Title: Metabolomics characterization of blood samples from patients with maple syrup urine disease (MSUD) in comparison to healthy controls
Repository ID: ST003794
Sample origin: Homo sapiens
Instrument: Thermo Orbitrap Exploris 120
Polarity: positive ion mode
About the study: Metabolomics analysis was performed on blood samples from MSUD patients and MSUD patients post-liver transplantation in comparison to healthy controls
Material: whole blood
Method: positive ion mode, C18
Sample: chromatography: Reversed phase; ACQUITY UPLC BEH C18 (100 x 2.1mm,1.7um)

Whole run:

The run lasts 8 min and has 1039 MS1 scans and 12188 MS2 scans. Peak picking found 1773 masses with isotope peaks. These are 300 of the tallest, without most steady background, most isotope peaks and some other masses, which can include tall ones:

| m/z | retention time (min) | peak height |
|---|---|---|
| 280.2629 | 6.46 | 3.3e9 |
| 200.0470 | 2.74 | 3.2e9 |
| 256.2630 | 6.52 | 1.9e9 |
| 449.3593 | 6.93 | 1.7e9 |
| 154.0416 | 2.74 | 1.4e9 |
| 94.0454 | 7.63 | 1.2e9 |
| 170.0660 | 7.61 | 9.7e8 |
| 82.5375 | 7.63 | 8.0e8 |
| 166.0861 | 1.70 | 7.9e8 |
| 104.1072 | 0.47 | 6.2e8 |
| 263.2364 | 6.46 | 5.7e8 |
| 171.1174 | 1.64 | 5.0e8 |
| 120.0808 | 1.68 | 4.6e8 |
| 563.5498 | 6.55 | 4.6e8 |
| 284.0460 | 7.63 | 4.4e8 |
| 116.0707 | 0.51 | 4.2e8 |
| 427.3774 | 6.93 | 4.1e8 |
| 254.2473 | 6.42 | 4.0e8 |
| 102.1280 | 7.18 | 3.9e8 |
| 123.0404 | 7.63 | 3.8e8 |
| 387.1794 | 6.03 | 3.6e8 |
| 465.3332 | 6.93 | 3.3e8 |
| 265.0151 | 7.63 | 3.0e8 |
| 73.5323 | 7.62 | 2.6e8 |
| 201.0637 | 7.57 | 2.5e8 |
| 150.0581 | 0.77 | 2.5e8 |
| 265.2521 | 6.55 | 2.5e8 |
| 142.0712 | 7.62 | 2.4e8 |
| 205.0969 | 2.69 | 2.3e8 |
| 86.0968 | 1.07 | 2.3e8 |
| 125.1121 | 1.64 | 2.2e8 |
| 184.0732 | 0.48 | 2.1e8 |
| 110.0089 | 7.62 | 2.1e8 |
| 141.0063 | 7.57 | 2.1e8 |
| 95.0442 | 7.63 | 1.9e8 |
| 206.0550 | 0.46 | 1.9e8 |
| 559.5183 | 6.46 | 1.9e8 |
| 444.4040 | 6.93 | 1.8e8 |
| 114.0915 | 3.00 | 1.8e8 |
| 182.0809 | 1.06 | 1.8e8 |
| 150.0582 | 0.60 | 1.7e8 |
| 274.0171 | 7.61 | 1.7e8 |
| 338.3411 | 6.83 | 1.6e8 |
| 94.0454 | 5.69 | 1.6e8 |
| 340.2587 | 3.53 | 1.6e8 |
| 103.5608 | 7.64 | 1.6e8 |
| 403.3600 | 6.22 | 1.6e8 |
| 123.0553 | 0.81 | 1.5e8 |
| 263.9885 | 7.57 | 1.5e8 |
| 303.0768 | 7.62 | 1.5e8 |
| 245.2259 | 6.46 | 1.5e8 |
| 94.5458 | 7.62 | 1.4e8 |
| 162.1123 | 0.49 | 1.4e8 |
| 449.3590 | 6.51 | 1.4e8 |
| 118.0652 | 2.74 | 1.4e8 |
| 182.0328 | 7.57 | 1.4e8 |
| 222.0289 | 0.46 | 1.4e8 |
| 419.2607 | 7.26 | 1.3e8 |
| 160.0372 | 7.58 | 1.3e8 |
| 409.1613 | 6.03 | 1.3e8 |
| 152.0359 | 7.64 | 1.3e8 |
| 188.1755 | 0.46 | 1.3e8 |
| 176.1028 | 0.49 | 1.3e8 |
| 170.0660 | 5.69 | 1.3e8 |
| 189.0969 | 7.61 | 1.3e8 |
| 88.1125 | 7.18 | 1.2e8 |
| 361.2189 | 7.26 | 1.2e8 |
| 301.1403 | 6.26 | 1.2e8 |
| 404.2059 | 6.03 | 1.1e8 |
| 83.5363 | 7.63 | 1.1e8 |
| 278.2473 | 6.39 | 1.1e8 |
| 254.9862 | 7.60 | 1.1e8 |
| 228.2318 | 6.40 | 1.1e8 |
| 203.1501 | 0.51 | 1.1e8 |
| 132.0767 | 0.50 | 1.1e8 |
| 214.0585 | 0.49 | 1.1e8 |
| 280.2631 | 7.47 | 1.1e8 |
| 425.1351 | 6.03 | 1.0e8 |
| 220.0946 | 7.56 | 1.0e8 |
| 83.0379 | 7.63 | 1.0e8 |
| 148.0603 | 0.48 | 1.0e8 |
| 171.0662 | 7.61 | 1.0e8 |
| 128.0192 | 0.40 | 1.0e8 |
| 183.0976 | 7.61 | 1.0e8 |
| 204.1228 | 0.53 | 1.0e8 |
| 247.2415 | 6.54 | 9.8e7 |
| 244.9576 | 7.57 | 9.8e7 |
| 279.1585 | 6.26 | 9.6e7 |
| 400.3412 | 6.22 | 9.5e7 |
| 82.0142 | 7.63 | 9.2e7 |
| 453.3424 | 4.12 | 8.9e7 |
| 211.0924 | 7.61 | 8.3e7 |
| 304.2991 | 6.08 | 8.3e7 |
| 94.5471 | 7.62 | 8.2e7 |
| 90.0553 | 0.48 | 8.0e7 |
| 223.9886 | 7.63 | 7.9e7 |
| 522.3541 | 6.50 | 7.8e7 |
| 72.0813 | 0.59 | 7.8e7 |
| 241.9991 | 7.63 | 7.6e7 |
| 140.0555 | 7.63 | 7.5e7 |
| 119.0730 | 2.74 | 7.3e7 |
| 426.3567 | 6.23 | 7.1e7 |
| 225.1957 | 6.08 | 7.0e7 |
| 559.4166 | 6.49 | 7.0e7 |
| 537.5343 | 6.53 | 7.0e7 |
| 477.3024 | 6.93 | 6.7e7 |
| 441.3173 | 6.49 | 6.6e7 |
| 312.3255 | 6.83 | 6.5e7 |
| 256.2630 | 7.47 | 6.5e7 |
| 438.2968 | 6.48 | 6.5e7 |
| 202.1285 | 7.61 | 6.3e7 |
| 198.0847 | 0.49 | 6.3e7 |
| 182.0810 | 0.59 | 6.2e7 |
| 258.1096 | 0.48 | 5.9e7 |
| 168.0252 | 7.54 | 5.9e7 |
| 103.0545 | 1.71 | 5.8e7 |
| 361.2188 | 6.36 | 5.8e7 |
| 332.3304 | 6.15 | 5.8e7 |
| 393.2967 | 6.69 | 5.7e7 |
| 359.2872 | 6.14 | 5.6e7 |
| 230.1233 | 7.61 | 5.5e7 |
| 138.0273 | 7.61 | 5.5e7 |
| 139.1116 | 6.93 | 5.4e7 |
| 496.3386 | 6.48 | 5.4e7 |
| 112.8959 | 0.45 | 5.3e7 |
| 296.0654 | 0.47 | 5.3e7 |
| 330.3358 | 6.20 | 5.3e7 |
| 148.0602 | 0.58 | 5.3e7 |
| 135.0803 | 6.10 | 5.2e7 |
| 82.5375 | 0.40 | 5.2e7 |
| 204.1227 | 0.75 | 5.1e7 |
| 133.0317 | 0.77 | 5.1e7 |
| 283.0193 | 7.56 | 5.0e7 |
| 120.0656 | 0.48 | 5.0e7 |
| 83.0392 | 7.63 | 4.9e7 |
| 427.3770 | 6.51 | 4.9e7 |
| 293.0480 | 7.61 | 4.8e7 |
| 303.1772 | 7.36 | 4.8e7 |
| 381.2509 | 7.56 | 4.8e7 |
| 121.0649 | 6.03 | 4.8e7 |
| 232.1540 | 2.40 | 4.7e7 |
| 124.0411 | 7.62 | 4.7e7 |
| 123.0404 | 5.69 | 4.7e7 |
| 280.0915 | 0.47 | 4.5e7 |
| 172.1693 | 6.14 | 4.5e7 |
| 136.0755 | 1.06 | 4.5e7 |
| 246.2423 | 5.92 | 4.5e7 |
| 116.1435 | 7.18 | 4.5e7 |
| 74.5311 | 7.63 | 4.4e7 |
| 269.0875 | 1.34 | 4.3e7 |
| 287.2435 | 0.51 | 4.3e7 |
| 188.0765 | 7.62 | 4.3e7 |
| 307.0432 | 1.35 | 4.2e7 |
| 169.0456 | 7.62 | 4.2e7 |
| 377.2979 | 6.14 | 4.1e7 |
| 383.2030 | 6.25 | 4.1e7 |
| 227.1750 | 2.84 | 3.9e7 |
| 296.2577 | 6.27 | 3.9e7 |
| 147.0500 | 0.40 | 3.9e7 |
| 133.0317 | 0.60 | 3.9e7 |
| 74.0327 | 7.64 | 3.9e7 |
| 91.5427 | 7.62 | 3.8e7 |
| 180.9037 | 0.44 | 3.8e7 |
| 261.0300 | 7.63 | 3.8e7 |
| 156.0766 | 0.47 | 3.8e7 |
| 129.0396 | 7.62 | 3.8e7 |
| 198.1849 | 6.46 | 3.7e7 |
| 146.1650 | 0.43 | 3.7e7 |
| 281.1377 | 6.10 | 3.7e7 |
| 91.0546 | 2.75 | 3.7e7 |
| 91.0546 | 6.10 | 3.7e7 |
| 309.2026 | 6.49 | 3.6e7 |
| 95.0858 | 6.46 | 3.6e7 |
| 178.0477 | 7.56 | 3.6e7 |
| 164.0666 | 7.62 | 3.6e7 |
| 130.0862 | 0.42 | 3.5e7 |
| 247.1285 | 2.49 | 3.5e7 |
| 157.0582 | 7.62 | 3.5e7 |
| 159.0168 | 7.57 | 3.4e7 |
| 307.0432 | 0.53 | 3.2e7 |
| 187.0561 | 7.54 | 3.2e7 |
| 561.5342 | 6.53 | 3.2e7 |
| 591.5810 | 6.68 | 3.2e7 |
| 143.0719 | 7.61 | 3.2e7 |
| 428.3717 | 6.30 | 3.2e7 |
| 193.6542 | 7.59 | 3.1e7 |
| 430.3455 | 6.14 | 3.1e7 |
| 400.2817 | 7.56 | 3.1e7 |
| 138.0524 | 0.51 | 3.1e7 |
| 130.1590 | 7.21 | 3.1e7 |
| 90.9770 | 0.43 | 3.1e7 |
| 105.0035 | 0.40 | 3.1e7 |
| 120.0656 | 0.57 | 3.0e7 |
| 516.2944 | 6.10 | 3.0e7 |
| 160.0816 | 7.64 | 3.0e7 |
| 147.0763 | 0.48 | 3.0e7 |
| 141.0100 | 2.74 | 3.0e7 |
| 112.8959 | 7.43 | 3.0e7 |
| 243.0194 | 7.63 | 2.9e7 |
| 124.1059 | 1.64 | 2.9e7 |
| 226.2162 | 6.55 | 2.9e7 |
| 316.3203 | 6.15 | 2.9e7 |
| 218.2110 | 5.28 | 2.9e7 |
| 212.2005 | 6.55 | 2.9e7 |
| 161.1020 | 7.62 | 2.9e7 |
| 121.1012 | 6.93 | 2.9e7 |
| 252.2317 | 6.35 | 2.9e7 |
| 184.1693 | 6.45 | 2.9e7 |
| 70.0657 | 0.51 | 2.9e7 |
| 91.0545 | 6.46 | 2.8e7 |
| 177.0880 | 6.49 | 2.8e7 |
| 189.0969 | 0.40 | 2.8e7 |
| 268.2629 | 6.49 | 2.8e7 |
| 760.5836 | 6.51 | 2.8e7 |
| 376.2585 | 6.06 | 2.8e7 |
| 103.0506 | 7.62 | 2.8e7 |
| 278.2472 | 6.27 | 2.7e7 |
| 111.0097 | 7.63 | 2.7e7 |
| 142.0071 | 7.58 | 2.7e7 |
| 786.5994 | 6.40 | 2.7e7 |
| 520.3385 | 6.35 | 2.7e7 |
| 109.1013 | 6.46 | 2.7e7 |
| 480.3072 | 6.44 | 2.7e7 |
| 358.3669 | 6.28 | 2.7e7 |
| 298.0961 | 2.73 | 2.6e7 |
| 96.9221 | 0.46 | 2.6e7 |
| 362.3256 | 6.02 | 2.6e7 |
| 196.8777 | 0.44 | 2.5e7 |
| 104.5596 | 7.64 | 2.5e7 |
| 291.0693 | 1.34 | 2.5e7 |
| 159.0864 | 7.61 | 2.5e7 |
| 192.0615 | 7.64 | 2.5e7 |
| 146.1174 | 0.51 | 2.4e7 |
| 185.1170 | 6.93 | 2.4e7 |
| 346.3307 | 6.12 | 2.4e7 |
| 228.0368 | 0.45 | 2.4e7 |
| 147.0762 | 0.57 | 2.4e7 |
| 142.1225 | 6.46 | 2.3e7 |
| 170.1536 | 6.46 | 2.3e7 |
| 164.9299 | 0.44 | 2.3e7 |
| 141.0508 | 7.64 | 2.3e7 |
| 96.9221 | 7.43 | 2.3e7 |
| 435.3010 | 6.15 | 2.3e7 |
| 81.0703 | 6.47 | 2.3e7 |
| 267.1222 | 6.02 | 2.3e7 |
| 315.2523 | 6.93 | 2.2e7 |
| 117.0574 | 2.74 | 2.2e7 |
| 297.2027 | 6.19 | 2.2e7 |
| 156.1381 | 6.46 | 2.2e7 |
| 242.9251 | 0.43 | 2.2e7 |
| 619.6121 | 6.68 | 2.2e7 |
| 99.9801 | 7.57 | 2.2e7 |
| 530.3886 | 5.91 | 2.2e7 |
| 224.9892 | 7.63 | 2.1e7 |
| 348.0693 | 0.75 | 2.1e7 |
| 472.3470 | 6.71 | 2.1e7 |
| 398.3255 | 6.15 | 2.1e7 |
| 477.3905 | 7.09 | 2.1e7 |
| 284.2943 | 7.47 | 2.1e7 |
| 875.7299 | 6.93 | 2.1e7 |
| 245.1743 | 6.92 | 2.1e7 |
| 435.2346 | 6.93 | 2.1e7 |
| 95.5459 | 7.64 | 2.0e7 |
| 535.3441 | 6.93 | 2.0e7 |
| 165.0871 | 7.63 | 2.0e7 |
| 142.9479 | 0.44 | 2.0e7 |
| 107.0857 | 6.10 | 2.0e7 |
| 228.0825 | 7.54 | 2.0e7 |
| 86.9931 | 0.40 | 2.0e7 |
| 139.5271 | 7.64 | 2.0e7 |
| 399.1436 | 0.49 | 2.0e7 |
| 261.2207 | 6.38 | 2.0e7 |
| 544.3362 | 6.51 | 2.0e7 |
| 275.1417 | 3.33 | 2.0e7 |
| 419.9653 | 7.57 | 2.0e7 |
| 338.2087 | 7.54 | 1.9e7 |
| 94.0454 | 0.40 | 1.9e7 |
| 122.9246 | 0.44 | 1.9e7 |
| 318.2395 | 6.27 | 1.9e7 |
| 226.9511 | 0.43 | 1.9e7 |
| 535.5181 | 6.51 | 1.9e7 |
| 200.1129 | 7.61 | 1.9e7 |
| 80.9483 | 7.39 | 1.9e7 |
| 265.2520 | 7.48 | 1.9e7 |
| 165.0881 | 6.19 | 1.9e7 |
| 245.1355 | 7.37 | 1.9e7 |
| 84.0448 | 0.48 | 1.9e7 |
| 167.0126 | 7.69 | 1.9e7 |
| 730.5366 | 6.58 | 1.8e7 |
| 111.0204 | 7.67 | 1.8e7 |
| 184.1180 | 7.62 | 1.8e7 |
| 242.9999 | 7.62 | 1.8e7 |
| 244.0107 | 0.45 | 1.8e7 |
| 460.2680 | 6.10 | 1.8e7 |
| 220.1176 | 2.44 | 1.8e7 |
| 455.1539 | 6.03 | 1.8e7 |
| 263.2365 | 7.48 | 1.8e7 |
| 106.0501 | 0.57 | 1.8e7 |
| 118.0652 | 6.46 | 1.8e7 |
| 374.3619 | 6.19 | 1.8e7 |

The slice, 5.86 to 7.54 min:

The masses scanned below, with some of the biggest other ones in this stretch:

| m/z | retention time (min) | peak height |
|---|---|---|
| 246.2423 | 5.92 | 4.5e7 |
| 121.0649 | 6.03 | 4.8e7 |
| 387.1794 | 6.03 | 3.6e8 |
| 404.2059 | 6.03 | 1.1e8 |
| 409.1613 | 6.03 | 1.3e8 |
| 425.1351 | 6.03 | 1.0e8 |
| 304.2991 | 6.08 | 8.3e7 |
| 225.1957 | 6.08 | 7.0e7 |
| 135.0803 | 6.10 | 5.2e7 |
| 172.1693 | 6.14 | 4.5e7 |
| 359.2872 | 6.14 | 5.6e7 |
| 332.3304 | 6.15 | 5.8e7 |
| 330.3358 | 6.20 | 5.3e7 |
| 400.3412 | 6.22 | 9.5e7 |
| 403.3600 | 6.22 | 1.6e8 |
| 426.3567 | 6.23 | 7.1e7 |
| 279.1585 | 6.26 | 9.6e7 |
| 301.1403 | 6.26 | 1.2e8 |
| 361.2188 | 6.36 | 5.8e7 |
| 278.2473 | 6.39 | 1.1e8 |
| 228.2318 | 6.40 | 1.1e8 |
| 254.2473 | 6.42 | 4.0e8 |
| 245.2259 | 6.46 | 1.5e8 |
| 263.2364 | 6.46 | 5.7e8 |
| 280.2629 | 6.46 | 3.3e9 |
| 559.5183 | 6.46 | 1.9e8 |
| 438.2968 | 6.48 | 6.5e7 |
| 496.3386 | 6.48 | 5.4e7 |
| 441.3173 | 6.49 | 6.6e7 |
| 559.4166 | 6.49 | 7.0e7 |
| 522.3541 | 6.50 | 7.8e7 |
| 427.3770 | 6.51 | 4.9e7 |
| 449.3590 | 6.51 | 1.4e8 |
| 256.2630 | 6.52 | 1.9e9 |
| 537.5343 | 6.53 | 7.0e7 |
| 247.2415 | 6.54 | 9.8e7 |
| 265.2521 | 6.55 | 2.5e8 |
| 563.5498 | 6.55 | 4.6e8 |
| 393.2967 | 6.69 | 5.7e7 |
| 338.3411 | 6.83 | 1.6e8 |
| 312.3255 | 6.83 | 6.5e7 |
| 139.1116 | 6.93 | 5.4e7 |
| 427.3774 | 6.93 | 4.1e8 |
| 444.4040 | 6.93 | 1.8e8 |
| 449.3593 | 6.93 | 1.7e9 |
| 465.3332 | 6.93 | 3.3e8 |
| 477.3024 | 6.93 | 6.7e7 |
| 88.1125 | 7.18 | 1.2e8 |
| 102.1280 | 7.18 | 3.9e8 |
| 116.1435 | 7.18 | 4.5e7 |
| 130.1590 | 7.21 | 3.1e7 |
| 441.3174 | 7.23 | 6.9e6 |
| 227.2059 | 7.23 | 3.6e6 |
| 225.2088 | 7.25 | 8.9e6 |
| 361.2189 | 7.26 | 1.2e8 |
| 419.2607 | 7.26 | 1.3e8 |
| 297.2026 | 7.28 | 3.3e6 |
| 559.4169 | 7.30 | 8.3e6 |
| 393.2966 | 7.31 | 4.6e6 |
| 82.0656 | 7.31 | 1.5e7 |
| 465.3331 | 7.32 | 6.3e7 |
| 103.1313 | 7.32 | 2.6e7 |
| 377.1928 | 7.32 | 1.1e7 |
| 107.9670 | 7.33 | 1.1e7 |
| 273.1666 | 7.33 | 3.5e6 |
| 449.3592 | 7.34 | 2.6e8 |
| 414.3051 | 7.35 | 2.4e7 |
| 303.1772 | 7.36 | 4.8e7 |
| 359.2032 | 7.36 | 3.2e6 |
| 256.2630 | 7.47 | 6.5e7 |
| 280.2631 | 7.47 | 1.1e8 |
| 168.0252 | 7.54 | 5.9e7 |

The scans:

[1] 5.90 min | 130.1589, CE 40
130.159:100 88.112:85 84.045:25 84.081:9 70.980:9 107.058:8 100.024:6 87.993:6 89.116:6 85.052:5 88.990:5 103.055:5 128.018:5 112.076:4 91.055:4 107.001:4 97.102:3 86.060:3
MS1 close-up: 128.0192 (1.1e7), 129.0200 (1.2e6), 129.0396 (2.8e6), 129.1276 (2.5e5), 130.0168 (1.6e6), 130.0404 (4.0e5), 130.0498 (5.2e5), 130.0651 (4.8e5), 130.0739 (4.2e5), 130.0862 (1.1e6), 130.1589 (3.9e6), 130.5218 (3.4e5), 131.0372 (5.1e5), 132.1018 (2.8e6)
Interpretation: Best ion formula, uncertain: C8H20N+. A better scan would help confirm this. (p = 0.83) The spectrum may be mixed.
Annotated peaks:
- m/z 130.159 precursor
- m/z 88.112 C5H14N+ (C3H6 lost)

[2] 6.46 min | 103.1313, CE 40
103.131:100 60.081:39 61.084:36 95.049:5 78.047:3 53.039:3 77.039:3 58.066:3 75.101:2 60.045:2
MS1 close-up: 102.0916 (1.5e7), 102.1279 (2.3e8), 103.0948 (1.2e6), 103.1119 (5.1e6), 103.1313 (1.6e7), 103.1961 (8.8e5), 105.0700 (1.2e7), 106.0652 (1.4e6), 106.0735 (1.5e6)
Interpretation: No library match. No confident formula. Mass differences fit C3H6 to 61.084.

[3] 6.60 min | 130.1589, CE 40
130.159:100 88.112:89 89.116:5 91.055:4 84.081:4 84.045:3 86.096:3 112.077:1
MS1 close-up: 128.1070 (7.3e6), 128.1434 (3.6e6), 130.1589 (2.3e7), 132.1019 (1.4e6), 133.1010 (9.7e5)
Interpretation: The ion is C8H20N+. (p = 1.00). Class: Organonitrogen compounds.
Annotated peaks:
- m/z 130.159 precursor
- m/z 88.112 C5H14N+ (C3H6 lost)

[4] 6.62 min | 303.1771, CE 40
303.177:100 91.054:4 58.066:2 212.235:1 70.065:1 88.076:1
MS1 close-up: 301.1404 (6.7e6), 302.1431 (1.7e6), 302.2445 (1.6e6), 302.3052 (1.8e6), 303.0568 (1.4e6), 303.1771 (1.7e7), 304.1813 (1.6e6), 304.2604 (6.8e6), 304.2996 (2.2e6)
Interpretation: Level 4: C11H23N6O4+.
Annotated peaks:
- m/z 303.177 precursor
- m/z 91.054 C7H7+
- m/z 88.076 C4H10NO+
- m/z 70.065 C4H8N+
- m/z 58.066 C3H8N+

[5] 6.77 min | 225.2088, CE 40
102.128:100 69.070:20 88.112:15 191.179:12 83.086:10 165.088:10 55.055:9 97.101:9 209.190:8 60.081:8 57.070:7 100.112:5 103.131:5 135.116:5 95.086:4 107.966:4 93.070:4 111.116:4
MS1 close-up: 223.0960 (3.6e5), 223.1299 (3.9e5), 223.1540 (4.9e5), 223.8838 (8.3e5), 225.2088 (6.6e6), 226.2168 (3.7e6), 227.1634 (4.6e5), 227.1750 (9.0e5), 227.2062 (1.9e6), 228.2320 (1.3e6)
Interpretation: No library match. No confident formula. By mass alone: 102.128 C6H16N+, 100.112 C6H14N+, 88.112 C5H14N+, 60.081 C3H10N+.

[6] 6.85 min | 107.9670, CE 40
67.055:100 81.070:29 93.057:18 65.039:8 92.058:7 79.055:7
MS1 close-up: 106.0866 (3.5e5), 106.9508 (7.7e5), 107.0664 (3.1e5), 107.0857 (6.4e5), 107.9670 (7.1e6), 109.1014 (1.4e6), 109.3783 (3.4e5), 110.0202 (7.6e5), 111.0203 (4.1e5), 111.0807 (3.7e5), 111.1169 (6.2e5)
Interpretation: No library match. No confident formula.

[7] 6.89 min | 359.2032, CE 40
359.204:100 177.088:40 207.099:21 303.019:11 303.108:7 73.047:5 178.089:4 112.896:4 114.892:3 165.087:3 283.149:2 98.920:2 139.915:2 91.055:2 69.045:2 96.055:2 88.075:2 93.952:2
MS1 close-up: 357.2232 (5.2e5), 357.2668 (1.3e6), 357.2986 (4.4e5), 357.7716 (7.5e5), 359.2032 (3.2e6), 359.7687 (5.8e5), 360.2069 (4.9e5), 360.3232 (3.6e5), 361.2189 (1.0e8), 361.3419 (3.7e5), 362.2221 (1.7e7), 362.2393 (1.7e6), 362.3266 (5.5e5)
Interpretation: Best ion formula, uncertain: C14H27N6O5+.

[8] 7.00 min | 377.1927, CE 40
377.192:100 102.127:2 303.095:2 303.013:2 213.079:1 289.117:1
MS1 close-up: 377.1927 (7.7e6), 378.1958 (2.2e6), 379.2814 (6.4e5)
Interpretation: The ion is C16H34KO7+. This ion alone may not settle the call.

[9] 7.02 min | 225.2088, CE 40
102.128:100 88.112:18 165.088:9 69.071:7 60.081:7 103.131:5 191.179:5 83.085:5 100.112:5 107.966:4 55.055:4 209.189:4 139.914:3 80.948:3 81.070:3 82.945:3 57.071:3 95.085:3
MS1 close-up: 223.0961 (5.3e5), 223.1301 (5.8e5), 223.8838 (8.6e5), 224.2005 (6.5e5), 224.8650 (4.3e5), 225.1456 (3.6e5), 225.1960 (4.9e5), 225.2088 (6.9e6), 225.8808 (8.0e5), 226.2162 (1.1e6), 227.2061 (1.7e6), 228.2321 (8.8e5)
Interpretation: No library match. No confident formula. By mass alone: 102.128 C6H16N+, 88.112 C5H14N+, 60.081 C3H10N+.

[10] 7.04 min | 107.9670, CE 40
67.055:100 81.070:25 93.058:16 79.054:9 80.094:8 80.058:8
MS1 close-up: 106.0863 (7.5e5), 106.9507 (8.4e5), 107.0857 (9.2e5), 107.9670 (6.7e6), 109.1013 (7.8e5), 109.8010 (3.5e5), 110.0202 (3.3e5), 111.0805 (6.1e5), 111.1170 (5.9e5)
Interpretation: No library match. No confident formula.

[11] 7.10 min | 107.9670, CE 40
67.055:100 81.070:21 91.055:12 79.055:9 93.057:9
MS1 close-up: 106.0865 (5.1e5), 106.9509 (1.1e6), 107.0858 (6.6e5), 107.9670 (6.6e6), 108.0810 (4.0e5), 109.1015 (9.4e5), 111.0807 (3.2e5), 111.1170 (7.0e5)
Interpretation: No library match. No confident formula.

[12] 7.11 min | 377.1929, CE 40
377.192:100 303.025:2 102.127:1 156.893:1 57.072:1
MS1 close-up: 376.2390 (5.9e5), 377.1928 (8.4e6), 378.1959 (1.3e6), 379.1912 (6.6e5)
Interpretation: The ion is C16H34KO7+. This ion alone may not settle the call.

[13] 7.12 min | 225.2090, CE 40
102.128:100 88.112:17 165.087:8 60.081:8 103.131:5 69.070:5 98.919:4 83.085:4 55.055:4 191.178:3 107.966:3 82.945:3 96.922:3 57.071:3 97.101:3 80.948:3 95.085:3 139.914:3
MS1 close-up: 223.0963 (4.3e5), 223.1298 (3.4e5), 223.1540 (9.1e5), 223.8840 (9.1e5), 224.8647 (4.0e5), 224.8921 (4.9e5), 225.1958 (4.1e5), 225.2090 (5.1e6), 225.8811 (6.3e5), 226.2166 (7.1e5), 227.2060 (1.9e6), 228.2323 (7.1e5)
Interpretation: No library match. No confident formula. By mass alone: 102.128 C6H16N+, 88.112 C5H14N+, 60.081 C3H10N+.

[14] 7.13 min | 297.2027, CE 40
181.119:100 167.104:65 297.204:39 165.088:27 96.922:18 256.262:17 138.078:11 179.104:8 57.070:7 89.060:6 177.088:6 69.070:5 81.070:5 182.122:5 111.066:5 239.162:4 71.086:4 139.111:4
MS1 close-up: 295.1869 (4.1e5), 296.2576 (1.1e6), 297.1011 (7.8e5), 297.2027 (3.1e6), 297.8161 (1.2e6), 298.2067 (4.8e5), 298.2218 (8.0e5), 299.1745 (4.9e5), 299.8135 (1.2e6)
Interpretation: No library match. Tentative formulas, best first: C13H25N6O2+ 0.38. By mass alone: 138.078 C5H8N5+, 89.060 C4H9O2+, 81.070 C6H9+, 69.070 C5H9+, 57.070 C4H9+.

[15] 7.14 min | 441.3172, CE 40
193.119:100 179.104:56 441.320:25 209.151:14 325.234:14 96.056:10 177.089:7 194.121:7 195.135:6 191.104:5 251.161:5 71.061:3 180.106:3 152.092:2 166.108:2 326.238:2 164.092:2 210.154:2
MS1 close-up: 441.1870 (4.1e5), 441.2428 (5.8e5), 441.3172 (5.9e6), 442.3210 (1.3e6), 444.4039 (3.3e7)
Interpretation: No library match. Tentative formulas, best first: C21H41N6O4+ 0.30. By mass alone: 96.056 C4H6N3+.

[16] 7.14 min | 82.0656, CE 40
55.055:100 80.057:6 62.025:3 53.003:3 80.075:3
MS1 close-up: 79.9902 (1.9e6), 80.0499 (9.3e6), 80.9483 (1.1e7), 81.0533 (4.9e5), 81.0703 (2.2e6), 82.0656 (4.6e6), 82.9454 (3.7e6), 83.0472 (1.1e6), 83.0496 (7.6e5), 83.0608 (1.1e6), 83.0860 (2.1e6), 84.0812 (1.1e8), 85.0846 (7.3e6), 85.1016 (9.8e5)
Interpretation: Best ion formula, uncertain: C5H8N+. (p = 0.64).
Annotated peaks:
- m/z 55.055 C4H7+ (HCN lost)

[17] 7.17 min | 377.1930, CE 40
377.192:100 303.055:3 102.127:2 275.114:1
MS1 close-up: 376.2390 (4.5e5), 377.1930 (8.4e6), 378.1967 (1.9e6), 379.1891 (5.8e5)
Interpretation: The ion is C16H34KO7+. This ion alone may not settle the call.

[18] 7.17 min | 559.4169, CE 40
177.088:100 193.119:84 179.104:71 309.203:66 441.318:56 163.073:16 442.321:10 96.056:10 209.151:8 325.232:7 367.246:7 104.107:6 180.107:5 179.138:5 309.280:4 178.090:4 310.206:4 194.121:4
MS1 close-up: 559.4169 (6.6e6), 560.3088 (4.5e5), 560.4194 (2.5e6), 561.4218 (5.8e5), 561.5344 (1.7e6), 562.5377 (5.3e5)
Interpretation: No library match. No confident formula. By mass alone: 104.107 C5H14NO+, 96.056 C4H6N3+.

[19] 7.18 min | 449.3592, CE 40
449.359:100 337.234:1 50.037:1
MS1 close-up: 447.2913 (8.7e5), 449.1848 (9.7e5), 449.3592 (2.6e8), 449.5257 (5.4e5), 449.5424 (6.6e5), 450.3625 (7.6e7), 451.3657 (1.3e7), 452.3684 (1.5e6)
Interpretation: Likely formula C26H50O4 ([M+Na]+, ion C26H50NaO4+). (p = 0.78). Class: Fatty Acyls.
Annotated peaks:
- m/z 449.359 precursor
- m/z 337.234 C18H34NaO4+ (C8H16 lost)
Ranked candidates for C26H50O4 [M+Na]+:
- 0.16 bis (2ethylhexyl) sebacate, CCCCC(CC)COC(=O)CCCCCCCCC(=O)OCC(CC)CCCC
- 0.12 Dioctyl sebacate, CCCCCCCCOC(=O)CCCCCCCCC(=O)OCCCCCCCC
- 0.07 bis(6-methylheptyl) decanedioate, CC(C)CCCCCOC(=O)CCCCCCCCC(=O)OCCCCCC(C)C
- 0.65 not listed

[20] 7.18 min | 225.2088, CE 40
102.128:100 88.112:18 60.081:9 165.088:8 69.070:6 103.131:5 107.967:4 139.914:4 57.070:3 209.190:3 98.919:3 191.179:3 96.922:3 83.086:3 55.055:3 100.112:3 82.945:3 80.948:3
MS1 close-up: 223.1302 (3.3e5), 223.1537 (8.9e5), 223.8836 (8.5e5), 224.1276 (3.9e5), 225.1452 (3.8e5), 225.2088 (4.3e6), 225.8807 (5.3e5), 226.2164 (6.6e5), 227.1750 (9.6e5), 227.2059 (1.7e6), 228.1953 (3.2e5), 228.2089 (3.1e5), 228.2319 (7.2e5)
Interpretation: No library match. No confident formula. By mass alone: 102.128 C6H16N+, 88.112 C5H14N+, 60.081 C3H10N+.

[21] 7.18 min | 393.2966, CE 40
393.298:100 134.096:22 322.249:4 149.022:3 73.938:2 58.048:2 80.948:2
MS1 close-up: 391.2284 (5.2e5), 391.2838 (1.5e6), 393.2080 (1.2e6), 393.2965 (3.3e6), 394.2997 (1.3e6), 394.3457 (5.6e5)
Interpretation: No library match. No confident formula. By mass alone: 134.096 C9H12N+.

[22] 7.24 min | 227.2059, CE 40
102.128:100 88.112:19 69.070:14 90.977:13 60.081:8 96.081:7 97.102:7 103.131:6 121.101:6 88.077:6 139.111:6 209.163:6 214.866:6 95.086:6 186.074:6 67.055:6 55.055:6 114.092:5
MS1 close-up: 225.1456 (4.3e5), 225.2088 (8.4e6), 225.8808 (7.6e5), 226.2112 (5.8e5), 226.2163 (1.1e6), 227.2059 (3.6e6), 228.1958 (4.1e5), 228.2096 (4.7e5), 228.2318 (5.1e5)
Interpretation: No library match. No confident formula.

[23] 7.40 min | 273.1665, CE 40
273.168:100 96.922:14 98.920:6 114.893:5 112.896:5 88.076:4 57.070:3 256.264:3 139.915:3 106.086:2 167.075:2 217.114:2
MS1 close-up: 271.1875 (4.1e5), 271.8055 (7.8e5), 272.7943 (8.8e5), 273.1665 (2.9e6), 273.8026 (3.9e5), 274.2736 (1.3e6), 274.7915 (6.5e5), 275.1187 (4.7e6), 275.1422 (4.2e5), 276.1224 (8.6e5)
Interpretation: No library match. No confident formula. By mass alone: 106.086 C4H12NO2+, 57.070 C4H9+.

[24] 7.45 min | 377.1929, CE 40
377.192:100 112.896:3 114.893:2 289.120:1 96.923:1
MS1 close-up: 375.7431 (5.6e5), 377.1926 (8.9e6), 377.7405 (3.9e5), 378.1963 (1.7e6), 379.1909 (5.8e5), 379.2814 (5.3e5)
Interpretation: The ion is C16H34KO7+. This ion alone may not settle the call.

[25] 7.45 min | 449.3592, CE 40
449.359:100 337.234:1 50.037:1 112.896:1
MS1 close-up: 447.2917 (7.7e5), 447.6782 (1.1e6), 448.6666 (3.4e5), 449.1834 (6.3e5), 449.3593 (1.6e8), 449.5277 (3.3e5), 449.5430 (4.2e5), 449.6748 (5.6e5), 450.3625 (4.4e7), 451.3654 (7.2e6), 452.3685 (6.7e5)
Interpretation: The ion is C26H50NaO4+. A better scan would help confirm this.

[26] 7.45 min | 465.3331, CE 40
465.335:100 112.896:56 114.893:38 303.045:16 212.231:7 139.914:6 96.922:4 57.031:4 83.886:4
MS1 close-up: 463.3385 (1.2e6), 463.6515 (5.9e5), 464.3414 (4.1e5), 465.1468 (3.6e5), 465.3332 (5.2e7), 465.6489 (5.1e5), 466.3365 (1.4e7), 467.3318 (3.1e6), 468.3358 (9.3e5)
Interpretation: The ion is C26H50KO4+. This ion alone may not settle the call. Some main peaks are unassigned, so the spectrum may be mixed.

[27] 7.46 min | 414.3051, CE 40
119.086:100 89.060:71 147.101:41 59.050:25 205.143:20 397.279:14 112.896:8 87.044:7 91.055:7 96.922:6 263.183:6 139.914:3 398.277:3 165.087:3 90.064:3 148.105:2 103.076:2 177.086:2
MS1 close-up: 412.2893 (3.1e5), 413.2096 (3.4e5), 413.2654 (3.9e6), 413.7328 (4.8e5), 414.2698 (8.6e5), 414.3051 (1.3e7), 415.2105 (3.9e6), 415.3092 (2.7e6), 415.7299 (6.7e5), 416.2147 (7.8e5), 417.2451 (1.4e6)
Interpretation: Likely formula C19H40O8 ([M+NH4]+, ion C19H44NO8+). (p = 0.77).
Annotated peaks:
- m/z 397.279 C19H41O8+ (NH3 lost)
- m/z 205.143 C10H21O4+
- m/z 147.101 C7H15O3+
- m/z 119.086 C9H11+
- m/z 91.055 C7H7+
- m/z 89.060 C4H9O2+
- m/z 87.044 C4H7O2+
- m/z 59.050 C3H7O+

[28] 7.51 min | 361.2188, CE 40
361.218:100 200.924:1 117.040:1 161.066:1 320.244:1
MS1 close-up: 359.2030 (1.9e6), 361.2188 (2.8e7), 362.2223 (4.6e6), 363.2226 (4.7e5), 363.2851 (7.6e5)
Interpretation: The ion is C16H34NaO7+. This ion alone may not settle the call.

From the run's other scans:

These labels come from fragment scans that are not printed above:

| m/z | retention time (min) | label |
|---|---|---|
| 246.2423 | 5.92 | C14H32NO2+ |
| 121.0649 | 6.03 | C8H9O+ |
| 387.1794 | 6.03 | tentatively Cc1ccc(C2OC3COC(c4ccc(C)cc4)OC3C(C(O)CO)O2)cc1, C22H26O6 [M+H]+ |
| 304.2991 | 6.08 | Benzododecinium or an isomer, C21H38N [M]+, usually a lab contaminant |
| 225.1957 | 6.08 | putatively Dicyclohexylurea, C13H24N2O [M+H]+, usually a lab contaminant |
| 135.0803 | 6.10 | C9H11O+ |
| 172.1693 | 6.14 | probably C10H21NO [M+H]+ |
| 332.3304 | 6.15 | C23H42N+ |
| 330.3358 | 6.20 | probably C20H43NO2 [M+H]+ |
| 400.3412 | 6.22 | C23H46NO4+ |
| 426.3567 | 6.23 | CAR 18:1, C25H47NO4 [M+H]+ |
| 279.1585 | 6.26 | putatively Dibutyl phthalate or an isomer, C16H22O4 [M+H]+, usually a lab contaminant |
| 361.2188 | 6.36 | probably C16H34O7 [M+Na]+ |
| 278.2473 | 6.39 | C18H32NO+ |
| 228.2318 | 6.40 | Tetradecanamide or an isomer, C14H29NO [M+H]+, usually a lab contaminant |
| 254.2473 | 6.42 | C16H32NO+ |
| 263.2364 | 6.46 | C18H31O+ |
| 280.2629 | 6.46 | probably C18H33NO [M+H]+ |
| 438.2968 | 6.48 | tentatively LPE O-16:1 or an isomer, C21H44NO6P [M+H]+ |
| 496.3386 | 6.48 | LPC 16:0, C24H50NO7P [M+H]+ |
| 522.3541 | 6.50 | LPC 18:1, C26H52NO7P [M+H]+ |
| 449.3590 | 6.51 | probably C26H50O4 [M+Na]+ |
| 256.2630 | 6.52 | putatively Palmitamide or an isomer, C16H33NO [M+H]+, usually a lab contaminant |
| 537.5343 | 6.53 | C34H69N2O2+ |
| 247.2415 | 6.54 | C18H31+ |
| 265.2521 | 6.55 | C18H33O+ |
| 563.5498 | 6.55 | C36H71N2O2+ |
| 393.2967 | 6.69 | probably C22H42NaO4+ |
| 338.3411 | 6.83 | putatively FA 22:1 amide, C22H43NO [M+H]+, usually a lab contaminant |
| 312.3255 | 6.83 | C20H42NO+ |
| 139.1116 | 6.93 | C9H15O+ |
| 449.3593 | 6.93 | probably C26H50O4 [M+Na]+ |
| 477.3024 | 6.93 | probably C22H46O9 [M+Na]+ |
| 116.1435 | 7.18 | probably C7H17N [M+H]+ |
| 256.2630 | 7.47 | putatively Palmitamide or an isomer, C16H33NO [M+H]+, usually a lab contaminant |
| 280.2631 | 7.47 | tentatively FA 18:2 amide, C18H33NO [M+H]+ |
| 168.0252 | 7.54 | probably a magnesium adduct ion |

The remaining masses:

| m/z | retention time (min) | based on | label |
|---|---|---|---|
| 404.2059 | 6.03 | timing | probably [M+NH4]+ of the molecule that gives 387.1794 (C22H26O6) |
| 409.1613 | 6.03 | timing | probably [M+Na]+ of the molecule that gives 387.1794 (C22H26O6) |
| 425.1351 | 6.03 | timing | probably [M+K]+ of the molecule that gives 387.1794 (C22H26O6) |
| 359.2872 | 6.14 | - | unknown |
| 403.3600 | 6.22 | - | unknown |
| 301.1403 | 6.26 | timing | probably [M+Na]+ of the molecule that gives 279.1585 (putatively Dibutyl phthalate or an isomer), usually a lab contaminant |
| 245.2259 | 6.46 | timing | probably [M+H-H2O]+ of the molecule that gives 263.2364 (C18H30O) |
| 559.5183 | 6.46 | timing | probably [2M+H]+ of the molecule that gives 280.2629 (C18H33NO) |
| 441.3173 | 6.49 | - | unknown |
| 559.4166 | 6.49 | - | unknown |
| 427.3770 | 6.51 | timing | probably [M+H]+ of the molecule that gives 449.3590 (C26H50O4) |
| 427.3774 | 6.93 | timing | probably [M+H]+ of the molecule that gives 449.3593 (C26H50O4) |
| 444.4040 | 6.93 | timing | probably [M+NH4]+ of the molecule that gives 449.3593 (C26H50O4) |
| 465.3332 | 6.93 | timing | probably [M+K]+ of the molecule that gives 449.3593 (C26H50O4) |
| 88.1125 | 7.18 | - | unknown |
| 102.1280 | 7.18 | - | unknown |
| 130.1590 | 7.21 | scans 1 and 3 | tentatively C8H20N+ (the spectrum may be mixed) |
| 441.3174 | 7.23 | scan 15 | unknown |
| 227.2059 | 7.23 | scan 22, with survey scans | probably an isotope peak of 225.2088 |
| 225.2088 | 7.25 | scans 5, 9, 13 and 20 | unknown |
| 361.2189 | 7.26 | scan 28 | probably C16H34NaO7+ |
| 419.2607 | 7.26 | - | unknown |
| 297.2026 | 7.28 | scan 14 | unknown |
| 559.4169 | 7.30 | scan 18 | unknown |
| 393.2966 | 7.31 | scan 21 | unknown |
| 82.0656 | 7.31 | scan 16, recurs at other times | tentatively C5H8N+ (perhaps background, or a peak's tail) |
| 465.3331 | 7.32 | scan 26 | probably C26H50KO4+ (the spectrum may be mixed) |
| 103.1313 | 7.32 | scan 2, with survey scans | probably an isotope peak of 102.1280 |
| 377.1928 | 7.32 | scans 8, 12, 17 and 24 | probably C16H34KO7+ |
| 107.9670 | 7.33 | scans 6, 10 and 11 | unknown |
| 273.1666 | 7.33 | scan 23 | unknown |
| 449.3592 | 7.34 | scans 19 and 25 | probably C26H50O4 [M+Na]+ |
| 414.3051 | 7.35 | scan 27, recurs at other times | probably C19H40O8 [M+NH4]+ (perhaps background, or a peak's tail) |
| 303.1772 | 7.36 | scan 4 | C11H23N6O4+ |
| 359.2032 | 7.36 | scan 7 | tentatively C14H27N6O5+ |

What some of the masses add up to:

- At 6.03 min, 4 masses probably come from one molecule, tentatively Cc1ccc(C2OC3COC(c4ccc(C)cc4)OC3C(C(O)CO)O2)cc1 (C22H26O6): 387.1794 [M+H]+, 409.1613 [M+Na]+, 404.2059 [M+NH4]+ and 425.1351 [M+K]+.
- At 6.26 min, 2 masses probably come from one molecule, putatively Dibutyl phthalate or an isomer (C16H22O4), usually a lab contaminant: 279.1585 [M+H]+ and 301.1403 [M+Na]+.
- At 6.46 min, 2 masses probably come from one molecule, C18H33NO: 280.2629 [M+H]+ and 559.5183 [2M+H]+.
- At 6.46 min, 2 masses probably come from one molecule, C18H30O: 263.2364 [M+H]+ and 245.2259 [M+H-H2O]+.
- At 6.51 min, 2 masses probably come from one molecule, C26H50O4: 449.3590 [M+Na]+ and 427.3770 [M+H]+.
- At 6.93 min, 4 masses probably come from one molecule, C26H50O4: 449.3593 [M+Na]+, 427.3774 [M+H]+, 444.4040 [M+NH4]+ and 465.3332 [M+K]+.